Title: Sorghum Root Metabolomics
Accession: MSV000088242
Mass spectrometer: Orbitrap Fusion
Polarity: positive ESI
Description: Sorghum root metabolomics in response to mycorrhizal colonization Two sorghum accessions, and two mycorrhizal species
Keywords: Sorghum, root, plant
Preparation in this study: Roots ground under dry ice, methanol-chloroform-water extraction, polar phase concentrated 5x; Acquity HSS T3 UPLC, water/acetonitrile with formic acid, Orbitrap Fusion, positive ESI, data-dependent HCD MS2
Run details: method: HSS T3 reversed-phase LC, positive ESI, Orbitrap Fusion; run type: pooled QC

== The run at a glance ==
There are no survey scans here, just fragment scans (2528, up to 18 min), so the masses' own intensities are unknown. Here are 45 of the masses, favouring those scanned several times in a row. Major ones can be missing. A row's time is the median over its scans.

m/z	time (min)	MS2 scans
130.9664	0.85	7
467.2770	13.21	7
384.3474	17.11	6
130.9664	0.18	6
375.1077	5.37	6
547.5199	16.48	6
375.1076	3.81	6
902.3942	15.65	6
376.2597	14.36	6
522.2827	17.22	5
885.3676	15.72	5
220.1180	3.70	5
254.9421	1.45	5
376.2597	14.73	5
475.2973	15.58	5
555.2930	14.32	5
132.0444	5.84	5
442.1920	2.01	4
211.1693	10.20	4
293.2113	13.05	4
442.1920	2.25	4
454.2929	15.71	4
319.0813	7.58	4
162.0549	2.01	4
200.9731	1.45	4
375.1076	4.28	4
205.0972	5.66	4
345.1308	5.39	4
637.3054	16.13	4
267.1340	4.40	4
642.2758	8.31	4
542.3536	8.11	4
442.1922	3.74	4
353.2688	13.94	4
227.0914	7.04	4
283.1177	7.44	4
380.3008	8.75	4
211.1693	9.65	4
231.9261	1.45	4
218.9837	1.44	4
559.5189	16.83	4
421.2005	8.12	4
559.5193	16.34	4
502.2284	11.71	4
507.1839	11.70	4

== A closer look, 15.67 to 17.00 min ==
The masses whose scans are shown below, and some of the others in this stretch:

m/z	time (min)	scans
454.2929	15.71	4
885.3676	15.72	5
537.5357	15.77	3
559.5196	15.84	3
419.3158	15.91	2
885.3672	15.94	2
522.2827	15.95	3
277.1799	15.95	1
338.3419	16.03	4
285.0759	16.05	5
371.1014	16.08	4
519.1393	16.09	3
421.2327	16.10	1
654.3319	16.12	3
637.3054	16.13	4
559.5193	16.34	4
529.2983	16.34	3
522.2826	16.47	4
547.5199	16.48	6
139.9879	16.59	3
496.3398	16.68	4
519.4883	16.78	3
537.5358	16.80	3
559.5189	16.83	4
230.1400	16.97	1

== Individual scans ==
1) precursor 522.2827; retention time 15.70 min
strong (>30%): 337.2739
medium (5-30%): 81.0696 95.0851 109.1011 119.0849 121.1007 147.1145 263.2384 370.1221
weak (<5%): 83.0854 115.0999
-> Ion formula C24H45NO9P+; adduct and structure open.

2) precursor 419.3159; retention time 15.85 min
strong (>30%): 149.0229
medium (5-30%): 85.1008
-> [M+H]+ of C26H42O4; a weak lead is Diisononyl phthalate, CC(C)CCCCCCOC(=O)c1ccccc1C(=O)OCCCCCCC(C)C or something close to it. (p = 0.52). Likely class: Benzene and substituted derivatives.
Fragment ions:
- 85.1008: C6H13+
- 149.0229: C8H5O3+

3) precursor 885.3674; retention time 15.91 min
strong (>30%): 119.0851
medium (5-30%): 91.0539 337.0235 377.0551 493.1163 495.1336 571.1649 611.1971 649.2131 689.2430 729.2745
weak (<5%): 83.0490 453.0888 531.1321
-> Tentatively CC(C)(c1ccccc1)c1ccc(OP2(=O)OCC3(CO2)COP(=O)(Oc2ccc(C(C)(C)c4ccccc4)cc2C(C)(C)c2ccccc2)OC3)c(C(C)(C)c2ccccc2)c1 (C53H58O8P2, [M+H]+). (p = 0.58).
Fragment ions:
- 83.0490: C5H7O+
- 91.0539: C7H7+
- 119.0851: C9H11+
- 377.0551: C21H14O5P+
- 493.1163: C23H27O8P2+
- 495.1336: C30H24O5P+
- 571.1649: C36H28O5P+
- 611.1971: C39H32O5P+
- 649.2131: C42H34O5P+
- 689.2430: C45H38O5P+
Chance of each structure for C53H58O8P2 [M+H]+:
- CC(C)(c1ccccc1)c1ccc(OP2(=O)OCC3(CO2)COP(=O)(Oc2ccc(C(C)(C)c4ccccc4)cc2C(C)(C)c2ccccc2)OC3)c(C(C)(C)c2ccccc2)c1 (58%)
- none of these (42%)

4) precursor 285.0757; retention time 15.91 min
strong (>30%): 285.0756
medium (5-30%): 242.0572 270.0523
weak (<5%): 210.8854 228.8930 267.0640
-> Ion formula C16H13O5+; adduct and structure open.

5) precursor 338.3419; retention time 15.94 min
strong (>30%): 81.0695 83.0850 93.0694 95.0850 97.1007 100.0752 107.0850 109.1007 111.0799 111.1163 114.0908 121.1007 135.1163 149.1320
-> C22H44NO+; most likely C22H43NO as [M+H]+. No structure assigned. (p = 0.96). Likely class: Fatty Acyls.
Fragment ions:
- 81.0695: C6H9+
- 83.0850: C6H11+
- 93.0694: C7H9+
- 95.0850: C7H11+
- 97.1007: C7H13+
- 100.0752: C5H10NO+
- 107.0850: C8H11+
- 109.1007: C8H13+
- 111.0799: C7H11O+
- 111.1163: C8H15+
- 114.0908: C6H12NO+
- 121.1007: C9H13+
- 135.1163: C10H15+
- 149.1320: C11H17+

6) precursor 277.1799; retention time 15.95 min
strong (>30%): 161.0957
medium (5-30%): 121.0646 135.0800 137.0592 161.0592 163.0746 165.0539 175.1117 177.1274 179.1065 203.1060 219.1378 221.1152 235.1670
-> Ion formula C17H25O3+; adduct and structure open. (p = 1.00).
Fragment ions:
- 121.0646: C8H9O+
- 135.0800: C9H11O+
- 137.0592: C8H9O2+
- 161.0592: C10H9O2+
- 161.0957: C11H13O+
- 163.0746: C10H11O2+
- 165.0539: C9H9O3+
- 175.1117: C12H15O+
- 177.1274: C12H17O+
- 179.1065: C11H15O2+
- 203.1060: C13H15O2+
- 219.1378: C14H19O2+
Chance of each structure for C17H24O3 [M+H]+:
- CC(C)(C)C1=CC(=CC(=O)CO)C=C(C(C)(C)C)C1=O (10%)
- none of these (90%)

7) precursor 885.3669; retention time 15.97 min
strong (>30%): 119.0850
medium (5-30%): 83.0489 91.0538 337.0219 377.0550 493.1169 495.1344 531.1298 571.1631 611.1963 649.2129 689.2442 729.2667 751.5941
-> Tentatively CC(C)(c1ccccc1)c1ccc(OP2(=O)OCC3(CO2)COP(=O)(Oc2ccc(C(C)(C)c4ccccc4)cc2C(C)(C)c2ccccc2)OC3)c(C(C)(C)c2ccccc2)c1 (C53H58O8P2, [M+H]+). (p = 0.56).
Fragment ions:
- 83.0489: C5H7O+
- 91.0538: C7H7+
- 119.0850: C9H11+
- 337.0219: C11H15O8P2+
- 377.0550: C21H14O5P+
- 495.1344: C30H24O5P+
- 531.1298: C26H29O8P2+
- 571.1631: C29H33O8P2+
- 611.1963: C39H32O5P+
- 649.2129: C42H34O5P+
- 689.2442: C45H38O5P+
Chance of each structure for C53H58O8P2 [M+H]+:
- CC(C)(c1ccccc1)c1ccc(OP2(=O)OCC3(CO2)COP(=O)(Oc2ccc(C(C)(C)c4ccccc4)cc2C(C)(C)c2ccccc2)OC3)c(C(C)(C)c2ccccc2)c1 (56%)
- none of these (44%)

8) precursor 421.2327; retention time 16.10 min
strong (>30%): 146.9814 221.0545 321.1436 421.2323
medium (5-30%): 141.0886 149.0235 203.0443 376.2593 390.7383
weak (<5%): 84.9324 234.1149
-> C18H39NaO7P+; most likely C18H39O7P as [M+Na]+. No structure assigned. (p = 0.99). Likely class: Organic phosphoric acids and derivatives.
Fragment ions:
- 141.0886: C6H14NaO2+
- 146.9814: C2H5NaO4P+
- 203.0443: C6H13NaO4P+
- 221.0545: C6H15NaO5P+
- 421.2323: C18H39NaO7P+ precursor
Chance of each structure for C18H39O7P [M+Na]+:
- Tri(butoxyethyl)phosphate, CCCCOCCOP(=O)(OCCOCCCC)OCCOCCCC (17%)
- none of these (83%)

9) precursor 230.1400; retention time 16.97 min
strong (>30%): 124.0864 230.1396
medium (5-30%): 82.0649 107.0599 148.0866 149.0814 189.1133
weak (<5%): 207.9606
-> Ion formula C12H16N5+; adduct and structure open. (p = 1.00). Likely class: Diazines.
Fragment ions:
- 82.0649: C5H8N+
- 107.0599: C6H7N2+
- 124.0864: C6H10N3+
- 148.0866: C8H10N3+
- 149.0814: C7H9N4+
- 189.1133: C10H13N4+
- 230.1396: C12H16N5+ precursor

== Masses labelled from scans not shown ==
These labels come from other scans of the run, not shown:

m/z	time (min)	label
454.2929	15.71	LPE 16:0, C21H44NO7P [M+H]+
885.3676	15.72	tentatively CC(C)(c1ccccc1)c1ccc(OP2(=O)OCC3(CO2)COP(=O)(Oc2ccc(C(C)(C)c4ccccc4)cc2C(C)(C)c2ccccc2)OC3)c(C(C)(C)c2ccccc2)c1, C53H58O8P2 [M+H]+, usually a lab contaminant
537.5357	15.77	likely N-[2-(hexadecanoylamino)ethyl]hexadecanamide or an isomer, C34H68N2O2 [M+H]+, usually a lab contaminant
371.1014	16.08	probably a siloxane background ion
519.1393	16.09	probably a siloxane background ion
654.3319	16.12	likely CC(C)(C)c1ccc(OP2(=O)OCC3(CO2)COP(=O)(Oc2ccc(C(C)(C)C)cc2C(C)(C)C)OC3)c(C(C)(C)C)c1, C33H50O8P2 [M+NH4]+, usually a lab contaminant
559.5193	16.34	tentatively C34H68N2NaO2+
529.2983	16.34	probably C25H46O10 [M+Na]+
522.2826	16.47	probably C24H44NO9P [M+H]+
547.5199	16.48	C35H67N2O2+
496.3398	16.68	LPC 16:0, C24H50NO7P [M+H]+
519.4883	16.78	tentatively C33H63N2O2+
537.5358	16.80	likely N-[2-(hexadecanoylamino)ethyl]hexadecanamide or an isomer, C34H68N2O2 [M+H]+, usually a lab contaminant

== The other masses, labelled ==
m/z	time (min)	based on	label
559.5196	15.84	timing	probably [M+Na]+ of the molecule that gives 537.5357 (likely N-[2-(hexadecanoylamino)ethyl]hexadecanamide or an isomer), usually a lab contaminant
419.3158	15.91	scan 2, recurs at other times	tentatively Diisononyl phthalate or an isomer, C26H42O4 [M+H]+, usually a lab contaminant (perhaps background, or a peak's tail)
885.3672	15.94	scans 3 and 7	tentatively CC(C)(c1ccccc1)c1ccc(OP2(=O)OCC3(CO2)COP(=O)(Oc2ccc(C(C)(C)c4ccccc4)cc2C(C)(C)c2ccccc2)OC3)c(C(C)(C)c2ccccc2)c1, C53H58O8P2 [M+H]+, usually a lab contaminant
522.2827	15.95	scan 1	probably C24H45NO9P+
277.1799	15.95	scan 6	C17H25O3+
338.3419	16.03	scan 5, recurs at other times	probably C22H43NO [M+H]+ (perhaps background, or a peak's tail)
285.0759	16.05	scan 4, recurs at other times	probably C16H13O5+ (perhaps background, or a peak's tail)
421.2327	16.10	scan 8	probably C18H39O7P [M+Na]+
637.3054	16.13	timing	probably [M+H]+ of the molecule that gives 654.3319 (C33H50O8P2), usually a lab contaminant
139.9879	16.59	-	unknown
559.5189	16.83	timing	probably [M+Na]+ of the molecule that gives 537.5358 (likely N-[2-(hexadecanoylamino)ethyl]hexadecanamide or an isomer), usually a lab contaminant
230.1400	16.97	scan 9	C12H16N5+

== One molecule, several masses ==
- At 15.77 min, 2 masses probably come from one molecule, likely N-[2-(hexadecanoylamino)ethyl]hexadecanamide or an isomer (C34H68N2O2), usually a lab contaminant: 537.5357 [M+H]+ and 559.5196 [M+Na]+.
- At 16.12 min, 2 masses probably come from one molecule, likely CC(C)(C)c1ccc(OP2(=O)OCC3(CO2)COP(=O)(Oc2ccc(C(C)(C)C)cc2C(C)(C)C)OC3)c(C(C)(C)C)c1 (C33H50O8P2), usually a lab contaminant: 654.3319 [M+NH4]+ and 637.3054 [M+H]+.
- At 16.80 min, 2 masses probably come from one molecule, likely N-[2-(hexadecanoylamino)ethyl]hexadecanamide or an isomer (C34H68N2O2), usually a lab contaminant: 537.5358 [M+H]+ and 559.5189 [M+Na]+.